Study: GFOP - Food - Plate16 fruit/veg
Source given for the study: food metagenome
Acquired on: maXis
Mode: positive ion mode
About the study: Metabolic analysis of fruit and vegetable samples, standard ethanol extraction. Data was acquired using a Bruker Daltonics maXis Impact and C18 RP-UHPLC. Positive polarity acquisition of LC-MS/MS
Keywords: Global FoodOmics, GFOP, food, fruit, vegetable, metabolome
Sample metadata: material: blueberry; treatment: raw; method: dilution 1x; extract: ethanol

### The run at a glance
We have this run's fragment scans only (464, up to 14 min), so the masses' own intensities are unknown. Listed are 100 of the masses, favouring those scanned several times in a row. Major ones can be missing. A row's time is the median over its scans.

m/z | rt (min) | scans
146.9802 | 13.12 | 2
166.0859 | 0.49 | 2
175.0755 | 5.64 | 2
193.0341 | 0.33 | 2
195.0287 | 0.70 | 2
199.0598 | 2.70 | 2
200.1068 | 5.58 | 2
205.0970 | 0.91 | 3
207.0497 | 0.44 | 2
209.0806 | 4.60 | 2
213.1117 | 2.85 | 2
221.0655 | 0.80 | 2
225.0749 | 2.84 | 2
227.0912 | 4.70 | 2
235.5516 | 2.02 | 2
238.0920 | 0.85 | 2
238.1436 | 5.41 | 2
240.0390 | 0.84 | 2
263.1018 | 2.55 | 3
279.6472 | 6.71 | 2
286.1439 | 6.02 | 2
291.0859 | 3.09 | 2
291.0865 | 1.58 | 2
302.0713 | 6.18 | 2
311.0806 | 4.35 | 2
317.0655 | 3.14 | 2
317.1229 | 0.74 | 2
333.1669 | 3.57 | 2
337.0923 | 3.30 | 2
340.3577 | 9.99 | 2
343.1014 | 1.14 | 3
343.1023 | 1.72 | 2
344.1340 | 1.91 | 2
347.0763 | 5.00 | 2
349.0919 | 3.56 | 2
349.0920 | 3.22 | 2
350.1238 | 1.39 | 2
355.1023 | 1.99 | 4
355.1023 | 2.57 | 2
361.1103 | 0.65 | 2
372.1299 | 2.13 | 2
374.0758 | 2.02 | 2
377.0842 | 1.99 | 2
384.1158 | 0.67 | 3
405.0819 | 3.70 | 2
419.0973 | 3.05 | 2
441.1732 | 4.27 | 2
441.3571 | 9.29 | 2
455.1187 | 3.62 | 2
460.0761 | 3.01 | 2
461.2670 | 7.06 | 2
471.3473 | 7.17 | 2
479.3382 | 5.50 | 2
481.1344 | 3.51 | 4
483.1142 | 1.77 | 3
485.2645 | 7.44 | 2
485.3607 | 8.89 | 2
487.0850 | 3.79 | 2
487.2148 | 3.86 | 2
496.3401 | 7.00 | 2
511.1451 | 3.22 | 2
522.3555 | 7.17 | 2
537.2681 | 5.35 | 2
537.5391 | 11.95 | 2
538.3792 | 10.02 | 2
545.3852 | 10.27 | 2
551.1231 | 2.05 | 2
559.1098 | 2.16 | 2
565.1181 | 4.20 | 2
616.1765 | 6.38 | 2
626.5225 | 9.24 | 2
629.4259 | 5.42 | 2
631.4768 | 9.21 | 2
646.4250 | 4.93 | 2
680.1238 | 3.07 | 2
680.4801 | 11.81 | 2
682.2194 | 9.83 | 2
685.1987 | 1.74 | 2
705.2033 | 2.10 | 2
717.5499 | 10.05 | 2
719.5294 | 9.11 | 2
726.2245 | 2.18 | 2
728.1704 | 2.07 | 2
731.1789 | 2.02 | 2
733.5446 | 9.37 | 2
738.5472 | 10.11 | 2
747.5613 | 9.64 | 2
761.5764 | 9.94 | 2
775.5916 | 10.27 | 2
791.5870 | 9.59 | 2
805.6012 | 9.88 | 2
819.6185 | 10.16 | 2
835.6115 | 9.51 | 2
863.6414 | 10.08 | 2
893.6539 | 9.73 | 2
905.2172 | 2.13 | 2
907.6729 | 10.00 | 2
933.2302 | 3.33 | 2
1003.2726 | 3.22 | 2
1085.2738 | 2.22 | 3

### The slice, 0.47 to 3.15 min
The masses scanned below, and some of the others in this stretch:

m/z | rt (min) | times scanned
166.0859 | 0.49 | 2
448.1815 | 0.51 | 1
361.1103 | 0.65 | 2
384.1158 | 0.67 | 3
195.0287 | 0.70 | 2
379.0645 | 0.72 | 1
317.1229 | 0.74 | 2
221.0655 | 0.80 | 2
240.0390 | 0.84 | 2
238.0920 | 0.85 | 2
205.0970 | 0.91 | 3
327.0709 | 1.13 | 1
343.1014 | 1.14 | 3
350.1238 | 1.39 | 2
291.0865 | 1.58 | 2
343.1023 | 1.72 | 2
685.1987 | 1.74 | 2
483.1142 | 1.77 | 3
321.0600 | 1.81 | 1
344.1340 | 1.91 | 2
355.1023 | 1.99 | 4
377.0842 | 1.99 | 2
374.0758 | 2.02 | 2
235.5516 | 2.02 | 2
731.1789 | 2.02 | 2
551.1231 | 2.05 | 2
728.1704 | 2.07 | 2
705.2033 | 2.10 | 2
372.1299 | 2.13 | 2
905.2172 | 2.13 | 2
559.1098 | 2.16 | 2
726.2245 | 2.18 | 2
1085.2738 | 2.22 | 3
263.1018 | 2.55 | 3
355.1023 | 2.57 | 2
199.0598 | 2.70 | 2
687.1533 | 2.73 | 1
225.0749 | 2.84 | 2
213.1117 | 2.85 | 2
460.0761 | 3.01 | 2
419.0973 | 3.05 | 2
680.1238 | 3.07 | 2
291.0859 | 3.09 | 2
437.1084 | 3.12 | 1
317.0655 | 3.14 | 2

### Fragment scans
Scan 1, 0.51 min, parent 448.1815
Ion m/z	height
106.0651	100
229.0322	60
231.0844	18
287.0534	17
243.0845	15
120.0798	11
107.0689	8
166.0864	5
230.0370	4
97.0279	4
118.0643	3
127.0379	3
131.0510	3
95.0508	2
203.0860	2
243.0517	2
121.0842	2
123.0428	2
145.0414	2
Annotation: Low-mass fragments fit 120.0798 C8H10N+, 106.0651 C7H8N+.

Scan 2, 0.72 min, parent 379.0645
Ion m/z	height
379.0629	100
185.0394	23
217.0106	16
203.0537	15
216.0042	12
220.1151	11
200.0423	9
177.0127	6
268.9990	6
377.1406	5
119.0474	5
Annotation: Composition C15H16NaO10+; not identified further. This ion alone may not settle the call.

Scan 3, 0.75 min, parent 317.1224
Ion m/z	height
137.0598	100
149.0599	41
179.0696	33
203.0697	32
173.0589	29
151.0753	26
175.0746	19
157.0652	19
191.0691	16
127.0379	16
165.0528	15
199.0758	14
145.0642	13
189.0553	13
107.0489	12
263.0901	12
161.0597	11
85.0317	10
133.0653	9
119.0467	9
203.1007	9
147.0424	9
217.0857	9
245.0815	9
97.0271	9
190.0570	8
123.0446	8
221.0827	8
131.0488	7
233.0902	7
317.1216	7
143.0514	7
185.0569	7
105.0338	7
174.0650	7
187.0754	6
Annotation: Tentatively Hydroxytyrosol 1-O-glucoside, OCC1OC(OCCc2ccc(O)c(O)c2)C(O)C(O)C1O or a related isomer (C14H20O8, [M+H]+).
Peak formulas, by exact mass: 105.0338 C7H5O+ | 107.0489 C7H7O+ | 123.0446 C7H7O2+ (C7H14O6 lost) | 127.0379 C6H7O3+ (C8H14O5 lost) | 131.0488 C9H7O+ | 133.0653 C9H9O+ (C5H12O7 lost) | 137.0598 C8H9O2+ (C6H12O6 lost) | 145.0642 C10H9O+ | 149.0599 C9H9O2+ (C5H12O6 lost) | 151.0753 C9H11O2+ (C5H10O6 lost) | 157.0652 C11H9O+ | 161.0597 C10H9O2+ | 173.0589 C11H9O2+ | 175.0746 C11H11O2+ | 179.0696 C10H11O3+ (C4H10O5 lost) | 187.0754 C12H11O2+ | 189.0553 C11H9O3+ | 191.0691 C11H11O3+ | 199.0758 C13H11O2+ | 203.0697 C12H11O3+ | 217.0857 C13H13O3+ | 245.0815 C14H13O4+ | 263.0901 C14H15O5+ (3 H2O lost) | 317.1216 C14H21O8+ (precursor)
Possible structures for C14H20O8 [M+H]+ (probability): Hydroxytyrosol 1-O-glucoside, OCC1OC(OCCc2ccc(O)c(O)c2)C(O)C(O)C1O: 0.11 | other: 0.89

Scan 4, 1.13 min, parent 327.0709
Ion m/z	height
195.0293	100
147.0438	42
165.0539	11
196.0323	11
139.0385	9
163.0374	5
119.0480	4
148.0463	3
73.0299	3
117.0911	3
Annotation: Best ion formula, uncertain: C14H15O9+.
Peak formulas, by exact mass: 119.0480 C8H7O+ | 139.0385 C7H7O3+ (C7H8O6 lost) | 147.0438 C9H7O2+ (C5H8O7 lost) | 165.0539 C9H9O3+ (C5H6O6 lost) | 195.0293 C9H7O5+ (C5H8O4 lost)
Possible structures for C14H14O9 [M+H]+ (probability): O=c1c(OC2OCC(O)C(O)C2O)coc2cc(O)cc(O)c12: 0.14 | other: 0.86

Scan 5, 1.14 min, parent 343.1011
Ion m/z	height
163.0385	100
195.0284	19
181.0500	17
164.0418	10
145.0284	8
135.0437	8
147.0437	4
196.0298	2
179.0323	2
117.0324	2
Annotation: [M+H]+ of C15H18O9; probably Caffeic acid hexoside, O=C(C=Cc1ccc(O)c(O)c1)OC1OC(CO)C(O)C(O)C1O or a near isomer. Class: Cinnamic acids and derivatives.
Peak formulas, by exact mass: 135.0437 C8H7O2+ | 145.0284 C9H5O2+ (C6H14O7 lost) | 147.0437 C9H7O2+ (C6H12O7 lost) | 163.0385 C9H7O3+ (C6H12O6 lost) | 181.0500 C9H9O4+ (C6H10O5 lost) | 195.0284 C9H7O5+ (C6H12O4 lost)
Possible structures for C15H18O9 [M+H]+ (probability): Caffeic acid hexoside, O=C(C=Cc1ccc(O)c(O)c1)OC1OC(CO)C(O)C(O)C1O: 0.46 | Caffeic acid 3-glucoside, O=C(O)C=Cc1ccc(O)c(OC2OC(CO)C(O)C(O)C2O)c1: 0.04 | other: 0.50

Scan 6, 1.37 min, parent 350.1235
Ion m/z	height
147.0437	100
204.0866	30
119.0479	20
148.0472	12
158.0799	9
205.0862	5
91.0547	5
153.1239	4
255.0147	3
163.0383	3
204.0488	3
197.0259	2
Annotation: C17H20NO7+; most likely C17H19NO7 as [M+H]+. No structure assigned.
Peak formulas, by exact mass: 91.0547 C7H7+ | 147.0437 C9H7O2+ | 158.0799 C7H12NO3+ (C10H8O4 lost) | 204.0866 C8H14NO5+ (C9H6O2 lost) | 205.0862 C12H13O3+ (C5H7NO4 lost)

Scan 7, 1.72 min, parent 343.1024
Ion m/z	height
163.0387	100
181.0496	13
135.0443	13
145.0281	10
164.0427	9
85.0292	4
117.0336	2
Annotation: [M+H]+ of C15H18O9; probably Caffeic acid hexoside, O=C(C=Cc1ccc(O)c(O)c1)OC1OC(CO)C(O)C(O)C1O or a near isomer. Class: Cinnamic acids and derivatives.
Peak formulas, by exact mass: 135.0443 C8H7O2+ | 145.0281 C9H5O2+ (C6H14O7 lost) | 163.0387 C9H7O3+ (C6H12O6 lost) | 181.0496 C9H9O4+ (C6H10O5 lost)
Possible structures for C15H18O9 [M+H]+ (probability): Caffeic acid hexoside, O=C(C=Cc1ccc(O)c(O)c1)OC1OC(CO)C(O)C(O)C1O: 0.47 | Caffeic acid 3-glucoside, O=C(O)C=Cc1ccc(O)c(OC2OC(CO)C(O)C(O)C2O)c1: 0.04 | other: 0.49

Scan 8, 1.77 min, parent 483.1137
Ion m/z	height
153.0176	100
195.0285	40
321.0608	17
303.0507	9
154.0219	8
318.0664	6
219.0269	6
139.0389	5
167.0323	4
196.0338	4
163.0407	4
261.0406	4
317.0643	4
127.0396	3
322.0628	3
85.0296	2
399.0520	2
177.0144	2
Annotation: Tentatively O=C1c2c(O)cc(O)cc2OC(c2cc(O)c(O)c(OC3OC(CO)C(O)C(O)C3O)c2)C1O or a related isomer (C21H22O13, [M+H]+).
Peak formulas, by exact mass: 139.0389 C7H7O3+ | 153.0176 C7H5O4+ | 195.0285 C9H7O5+ | 303.0507 C15H11O7+ (C6H12O6 lost) | 321.0608 C15H13O8+ (C6H10O5 lost)

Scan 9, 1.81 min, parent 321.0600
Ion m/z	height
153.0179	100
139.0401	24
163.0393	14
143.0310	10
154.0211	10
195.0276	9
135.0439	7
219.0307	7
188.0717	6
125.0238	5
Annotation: Tentatively Dihydromyricetin, O=C1c2c(O)cc(O)cc2OC(c2cc(O)c(O)c(O)c2)C1O or a related isomer (C15H12O8, [M+H]+).
Peak formulas, by exact mass: 125.0238 C6H5O3+ (C9H8O5 lost) | 135.0439 C8H7O2+ (C7H6O6 lost) | 153.0179 C7H5O4+ (C8H8O4 lost) | 163.0393 C9H7O3+ (C6H6O5 lost) | 195.0276 C9H7O5+ (C6H6O3 lost)

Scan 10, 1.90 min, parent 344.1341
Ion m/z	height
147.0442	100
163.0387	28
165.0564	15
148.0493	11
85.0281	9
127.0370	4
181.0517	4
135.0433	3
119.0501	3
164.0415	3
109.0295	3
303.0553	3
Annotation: Tentatively Coumaroyl Hexoside, O=C(C=Cc1ccc(O)cc1)OC1OC(CO)C(O)C(O)C1O or a related isomer (C15H18O8, [M+NH4]+). Class: Cinnamic acids and derivatives.
Peak formulas, by exact mass: 85.0281 C4H5O2+ | 147.0442 C9H7O2+ (C6H15NO6 lost) | 163.0387 C9H7O3+ (C6H15NO5 lost) | 165.0564 C12H7N+•

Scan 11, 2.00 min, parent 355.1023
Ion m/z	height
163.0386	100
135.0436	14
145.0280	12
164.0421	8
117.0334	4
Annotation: Neutral formula C16H18O9 ([M+H]+); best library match Chlorogenic Acid, SMILES O=C(C=Cc1ccc(O)c(O)c1)OC1CC(O)(C(=O)O)CC(O)C1O. The spectrum does not separate it from Cryptochlorogenic acid (O=C(C=Cc1ccc(O)c(O)c1)OC1C(O)CC(O)(C(=O)O)CC1O).
Peak formulas, by exact mass: 117.0334 C8H5O+ | 135.0436 C8H7O2+ | 145.0280 C9H5O2+ | 163.0386 C9H7O3+ (C7H12O6 lost)

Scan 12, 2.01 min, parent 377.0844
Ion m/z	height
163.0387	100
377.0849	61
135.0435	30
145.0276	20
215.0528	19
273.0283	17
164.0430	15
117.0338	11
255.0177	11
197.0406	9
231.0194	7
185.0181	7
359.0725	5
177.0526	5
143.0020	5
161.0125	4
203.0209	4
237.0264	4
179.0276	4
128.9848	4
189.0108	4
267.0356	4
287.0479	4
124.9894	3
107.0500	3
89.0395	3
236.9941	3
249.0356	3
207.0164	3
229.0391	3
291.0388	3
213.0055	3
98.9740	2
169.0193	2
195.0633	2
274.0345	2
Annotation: Appears at about the same time as scan 11, and the two masses fit one molecule, C16H18O9, as [M+H]+ there and [M+Na]+ here. [M+Na]+ of C16H18O9; best candidate, uncertain: Chlorogenic Acid, O=C(C=Cc1ccc(O)c(O)c1)OC1CC(O)(C(=O)O)CC(O)C1O.
Peak formulas, by exact mass: 117.0338 C8H5O+ | 135.0435 C8H7O2+ | 145.0276 C9H5O2+ | 163.0387 C9H7O3+ | 177.0526 C8H10NaO3+ | 197.0406 C7H10NaO5+ (C9H8O4 lost) | 215.0528 C7H12NaO6+ (C9H6O3 lost) | 359.0725 C16H16NaO8+ (H2O lost) | 377.0849 C16H18NaO9+ (precursor)
Possible structures for C16H18O9 [M+Na]+ (probability): Chlorogenic Acid, O=C(C=Cc1ccc(O)c(O)c1)OC1CC(O)(C(=O)O)CC(O)C1O: 0.54 | Cryptochlorogenic acid, O=C(C=Cc1ccc(O)c(O)c1)OC1C(O)CC(O)(C(=O)O)CC1O: 0.13 | 1-Caffeoylquinic acid, O=C(C=Cc1ccc(O)c(O)c1)OC1(C(=O)O)CC(O)C(O)C(O)C1: 0.05 | other: 0.28

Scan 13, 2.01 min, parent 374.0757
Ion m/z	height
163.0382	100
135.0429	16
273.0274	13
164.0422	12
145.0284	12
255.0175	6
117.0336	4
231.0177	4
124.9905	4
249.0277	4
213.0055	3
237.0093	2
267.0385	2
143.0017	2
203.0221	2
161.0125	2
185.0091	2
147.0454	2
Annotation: Unknown.

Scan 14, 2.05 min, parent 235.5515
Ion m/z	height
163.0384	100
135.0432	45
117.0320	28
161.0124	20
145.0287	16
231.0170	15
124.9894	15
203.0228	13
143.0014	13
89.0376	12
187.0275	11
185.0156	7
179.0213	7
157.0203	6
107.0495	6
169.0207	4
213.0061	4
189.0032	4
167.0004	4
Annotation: No annotation.

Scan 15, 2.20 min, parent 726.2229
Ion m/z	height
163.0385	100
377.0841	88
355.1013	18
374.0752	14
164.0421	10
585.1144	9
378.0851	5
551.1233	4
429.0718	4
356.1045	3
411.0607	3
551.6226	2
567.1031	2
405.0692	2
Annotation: [2M+NH4]+ of C16H18O9; best candidate, uncertain: Chlorogenic Acid, O=C(C=Cc1ccc(O)c(O)c1)OC1CC(O)(C(=O)O)CC(O)C1O. This ion alone may not settle the call.
Peak formulas, by exact mass: 163.0385 C9H7O3+ | 355.1013 C16H19O9+ | 377.0841 C18H17O9+

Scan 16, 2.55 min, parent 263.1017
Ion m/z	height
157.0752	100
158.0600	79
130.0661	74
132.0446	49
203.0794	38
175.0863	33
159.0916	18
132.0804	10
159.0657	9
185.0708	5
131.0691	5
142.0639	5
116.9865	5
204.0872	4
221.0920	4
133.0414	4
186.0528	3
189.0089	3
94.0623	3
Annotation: C13H15N2O4+; most likely C13H14N2O4 as [M+H]+. No structure assigned. A better scan would help confirm this.
Peak formulas, by exact mass: 132.0446 C8H6NO+ (C5H9NO3 lost) | 132.0804 C9H10N+ (C4H5NO4 lost) | 157.0752 C10H9N2+ (C3H6O4 lost) | 158.0600 C10H8NO+ (C3H7NO3 lost) | 159.0916 C10H11N2+ (C3H4O4 lost) | 175.0863 C10H11N2O+ (C3H4O3 lost) | 185.0708 C11H9N2O+ (C2H6O3 lost) | 221.0920 C11H13N2O3+ (C2H2O lost)
Possible structures for C13H14N2O4 [M+H]+ (probability): CC(=O)N1C(C(=O)O)CC2(O)c3ccccc3NC12: 0.30 | 2-acetamido-3-(2-oxo-1,3-dihydroindol-3-yl)propanoic acid, CC(=O)NC(CC1C(=O)Nc2ccccc21)C(=O)O: 0.03 | other: 0.67

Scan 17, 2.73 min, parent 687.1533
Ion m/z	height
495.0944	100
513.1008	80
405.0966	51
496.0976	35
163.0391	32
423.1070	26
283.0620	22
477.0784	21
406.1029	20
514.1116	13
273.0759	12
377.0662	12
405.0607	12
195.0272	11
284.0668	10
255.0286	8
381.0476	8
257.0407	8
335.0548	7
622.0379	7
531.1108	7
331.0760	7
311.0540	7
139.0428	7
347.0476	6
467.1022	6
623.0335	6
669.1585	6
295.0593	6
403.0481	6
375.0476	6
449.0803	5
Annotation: Best ion formula, uncertain: C30H32NaO17+.
Peak formulas, by exact mass: 163.0391 C9H7O3+ | 257.0407 C12H10NaO5+ | 273.0759 C15H13O5+ | 283.0620 C7H16NaO10+ | 295.0593 C17H11O5+ | 311.0540 C17H11O6+ | 335.0548 C19H11O6+ | 405.0607 C22H13O8+ | 405.0966 C23H17O7+ | 423.1070 C23H19O8+ | 477.0784 C23H18NaO10+

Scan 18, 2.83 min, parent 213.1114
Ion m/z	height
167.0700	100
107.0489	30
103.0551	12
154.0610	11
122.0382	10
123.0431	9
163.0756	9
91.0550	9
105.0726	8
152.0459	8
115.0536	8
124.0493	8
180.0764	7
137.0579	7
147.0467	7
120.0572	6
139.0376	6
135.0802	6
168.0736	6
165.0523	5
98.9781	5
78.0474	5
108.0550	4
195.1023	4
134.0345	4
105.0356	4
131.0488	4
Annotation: C11H17O4+; most likely C11H16O4 as [M+H]+. No structure assigned. Class: Phenols. A better scan would help confirm this.
Peak formulas, by exact mass: 91.0550 C7H7+ (C4H10O4 lost) | 107.0489 C7H7O+ (C4H10O3 lost) | 115.0536 C9H7+ | 123.0431 C7H7O2+ (C4H10O2 lost) | 135.0802 C9H11O+ (C2H6O3 lost) | 163.0756 C10H11O2+ | 167.0700 C9H11O3+ (C2H6O lost)

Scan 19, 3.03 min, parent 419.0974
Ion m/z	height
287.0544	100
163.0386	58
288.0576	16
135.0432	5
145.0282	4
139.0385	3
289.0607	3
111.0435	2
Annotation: Best ion formula, uncertain: C20H19O10+. Class: Flavonoids.
Peak formulas, by exact mass: 135.0432 C8H7O2+ | 145.0282 C9H5O2+ | 163.0386 C9H7O3+ | 287.0544 C15H11O6+ (C5H8O4 lost)

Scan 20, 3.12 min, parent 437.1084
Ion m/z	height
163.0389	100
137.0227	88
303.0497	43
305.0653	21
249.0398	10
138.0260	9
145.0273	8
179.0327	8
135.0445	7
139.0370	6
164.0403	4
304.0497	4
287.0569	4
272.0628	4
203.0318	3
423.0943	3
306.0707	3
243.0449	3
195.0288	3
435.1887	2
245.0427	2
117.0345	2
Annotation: Best ion formula, uncertain: C20H21O11+.
Peak formulas, by exact mass: 135.0445 C8H7O2+ | 137.0227 C7H5O3+ | 145.0273 C9H5O2+ | 163.0389 C9H7O3+ | 179.0327 C9H7O4+ | 249.0398 C12H9O6+ (C8H12O5 lost) | 303.0497 C15H11O7+ (C5H10O4 lost) | 305.0653 C15H13O7+ (C5H8O4 lost)

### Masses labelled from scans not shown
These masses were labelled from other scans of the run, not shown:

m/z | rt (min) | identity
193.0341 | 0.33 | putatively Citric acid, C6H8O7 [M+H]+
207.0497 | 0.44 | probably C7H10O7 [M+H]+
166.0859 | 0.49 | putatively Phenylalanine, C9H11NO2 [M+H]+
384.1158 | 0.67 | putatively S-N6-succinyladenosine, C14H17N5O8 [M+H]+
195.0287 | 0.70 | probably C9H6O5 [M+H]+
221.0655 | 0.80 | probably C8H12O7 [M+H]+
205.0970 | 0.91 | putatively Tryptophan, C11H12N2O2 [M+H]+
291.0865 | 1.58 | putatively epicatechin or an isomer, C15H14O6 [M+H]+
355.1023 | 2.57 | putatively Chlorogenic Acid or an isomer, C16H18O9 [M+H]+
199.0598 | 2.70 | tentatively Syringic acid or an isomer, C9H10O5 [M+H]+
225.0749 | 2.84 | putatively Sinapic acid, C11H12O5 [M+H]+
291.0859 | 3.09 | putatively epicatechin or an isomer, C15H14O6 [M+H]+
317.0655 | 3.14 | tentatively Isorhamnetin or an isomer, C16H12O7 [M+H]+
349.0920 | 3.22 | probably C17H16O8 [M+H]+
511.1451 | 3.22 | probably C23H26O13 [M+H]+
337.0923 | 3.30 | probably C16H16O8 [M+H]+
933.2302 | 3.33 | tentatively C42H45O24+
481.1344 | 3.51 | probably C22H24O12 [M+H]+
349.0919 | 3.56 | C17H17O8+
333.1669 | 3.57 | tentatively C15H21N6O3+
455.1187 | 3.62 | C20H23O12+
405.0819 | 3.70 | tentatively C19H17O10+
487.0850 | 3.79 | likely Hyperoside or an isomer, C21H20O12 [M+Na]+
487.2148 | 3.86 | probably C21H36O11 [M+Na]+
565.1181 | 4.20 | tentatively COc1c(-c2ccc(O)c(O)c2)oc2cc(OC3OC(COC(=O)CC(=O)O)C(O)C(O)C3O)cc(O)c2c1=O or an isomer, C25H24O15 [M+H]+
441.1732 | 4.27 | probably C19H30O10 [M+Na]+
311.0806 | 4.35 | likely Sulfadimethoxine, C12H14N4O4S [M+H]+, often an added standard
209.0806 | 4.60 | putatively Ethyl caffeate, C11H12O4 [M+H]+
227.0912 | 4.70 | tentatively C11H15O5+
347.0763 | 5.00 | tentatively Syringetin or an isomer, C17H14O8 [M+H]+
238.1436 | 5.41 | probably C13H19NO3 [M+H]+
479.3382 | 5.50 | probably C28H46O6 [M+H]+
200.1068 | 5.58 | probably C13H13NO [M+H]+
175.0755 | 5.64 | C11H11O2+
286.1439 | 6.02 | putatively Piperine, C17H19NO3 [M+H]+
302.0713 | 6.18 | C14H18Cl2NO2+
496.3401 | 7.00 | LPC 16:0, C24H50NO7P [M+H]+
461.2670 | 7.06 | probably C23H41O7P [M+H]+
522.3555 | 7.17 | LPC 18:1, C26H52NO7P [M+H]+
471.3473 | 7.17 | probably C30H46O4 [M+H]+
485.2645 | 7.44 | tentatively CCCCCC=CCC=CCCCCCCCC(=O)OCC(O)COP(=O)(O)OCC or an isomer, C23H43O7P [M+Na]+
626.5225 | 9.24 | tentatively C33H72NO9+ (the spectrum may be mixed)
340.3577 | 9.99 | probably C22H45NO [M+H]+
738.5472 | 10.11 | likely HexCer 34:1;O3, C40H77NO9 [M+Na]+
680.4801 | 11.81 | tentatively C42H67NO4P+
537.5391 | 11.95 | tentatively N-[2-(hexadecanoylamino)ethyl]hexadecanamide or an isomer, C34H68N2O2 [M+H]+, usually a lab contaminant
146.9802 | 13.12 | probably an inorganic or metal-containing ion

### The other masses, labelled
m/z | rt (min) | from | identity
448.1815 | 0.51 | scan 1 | unknown
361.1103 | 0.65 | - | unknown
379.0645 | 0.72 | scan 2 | probably C15H16NaO10+
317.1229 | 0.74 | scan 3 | tentatively Hydroxytyrosol 1-O-glucoside or an isomer, C14H20O8 [M+H]+
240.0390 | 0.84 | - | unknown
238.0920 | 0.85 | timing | probably [M+NH4]+ of the molecule that gives 221.0655 (C8H12O7)
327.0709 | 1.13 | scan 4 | tentatively C14H15O9+
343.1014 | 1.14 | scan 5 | likely Caffeic acid hexoside or an isomer, C15H18O9 [M+H]+
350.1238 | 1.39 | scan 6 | probably C17H19NO7 [M+H]+
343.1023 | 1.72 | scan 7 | likely Caffeic acid hexoside or an isomer, C15H18O9 [M+H]+
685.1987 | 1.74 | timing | probably [2M+H]+ of the molecule that gives 343.1023 (likely Caffeic acid hexoside or an isomer)
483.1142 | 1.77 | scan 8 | tentatively O=C1c2c(O)cc(O)cc2OC(c2cc(O)c(O)c(OC3OC(CO)C(O)C(O)C3O)c2)C1O or an isomer, C21H22O13 [M+H]+
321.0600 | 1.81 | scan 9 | tentatively Dihydromyricetin or an isomer, C15H12O8 [M+H]+
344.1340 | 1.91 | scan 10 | tentatively Coumaroyl Hexoside or an isomer, C15H18O8 [M+NH4]+
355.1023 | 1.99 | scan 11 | putatively Chlorogenic Acid or an isomer, C16H18O9 [M+H]+
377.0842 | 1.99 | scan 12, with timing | probably [M+Na]+ of the molecule that gives 355.1023 (putatively Chlorogenic Acid or an isomer)
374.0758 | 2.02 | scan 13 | unknown
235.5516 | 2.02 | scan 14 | unknown
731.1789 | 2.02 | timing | probably [2M+Na]+ of the molecule that gives 355.1023 (putatively Chlorogenic Acid or an isomer)
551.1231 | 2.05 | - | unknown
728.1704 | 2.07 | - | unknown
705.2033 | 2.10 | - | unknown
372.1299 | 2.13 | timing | probably [M+NH4]+ of the molecule that gives 726.2245 (tentatively Chlorogenic Acid)
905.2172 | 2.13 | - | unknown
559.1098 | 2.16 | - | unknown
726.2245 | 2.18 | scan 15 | tentatively Chlorogenic Acid, C16H18O9 [2M+NH4]+
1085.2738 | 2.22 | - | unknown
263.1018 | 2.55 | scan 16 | probably C13H14N2O4 [M+H]+
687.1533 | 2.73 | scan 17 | tentatively C30H32NaO17+
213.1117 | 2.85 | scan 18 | probably C11H16O4 [M+H]+
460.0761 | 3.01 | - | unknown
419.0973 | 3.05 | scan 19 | tentatively C20H19O10+
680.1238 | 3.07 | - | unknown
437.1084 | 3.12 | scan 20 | tentatively C20H21O11+
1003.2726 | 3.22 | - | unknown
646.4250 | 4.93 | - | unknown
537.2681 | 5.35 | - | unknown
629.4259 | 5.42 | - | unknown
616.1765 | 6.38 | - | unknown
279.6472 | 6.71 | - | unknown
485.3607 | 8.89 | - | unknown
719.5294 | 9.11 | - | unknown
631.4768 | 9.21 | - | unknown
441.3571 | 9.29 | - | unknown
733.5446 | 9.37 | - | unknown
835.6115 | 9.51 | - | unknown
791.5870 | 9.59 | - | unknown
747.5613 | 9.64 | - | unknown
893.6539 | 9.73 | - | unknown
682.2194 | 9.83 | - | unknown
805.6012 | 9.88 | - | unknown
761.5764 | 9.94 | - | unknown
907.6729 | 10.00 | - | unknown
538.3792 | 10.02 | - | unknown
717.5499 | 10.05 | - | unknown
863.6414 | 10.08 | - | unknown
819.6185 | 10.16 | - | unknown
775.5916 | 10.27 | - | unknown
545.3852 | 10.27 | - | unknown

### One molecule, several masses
- At 0.80 min, 2 masses probably come from one molecule, C8H12O7: 221.0655 [M+H]+ and 238.0920 [M+NH4]+.
- At 1.72 min, 2 masses probably come from one molecule, likely Caffeic acid hexoside or an isomer (C15H18O9): 343.1023 [M+H]+ and 685.1987 [2M+H]+.
- At 1.99 min, 3 masses probably come from one molecule, putatively Chlorogenic Acid or an isomer (C16H18O9): 355.1023 [M+H]+, 377.0842 [M+Na]+ and 731.1789 [2M+Na]+.
- At 2.18 min, 2 masses probably come from one molecule, tentatively Chlorogenic Acid (C16H18O9): 726.2245 [2M+NH4]+ and 372.1299 [M+NH4]+.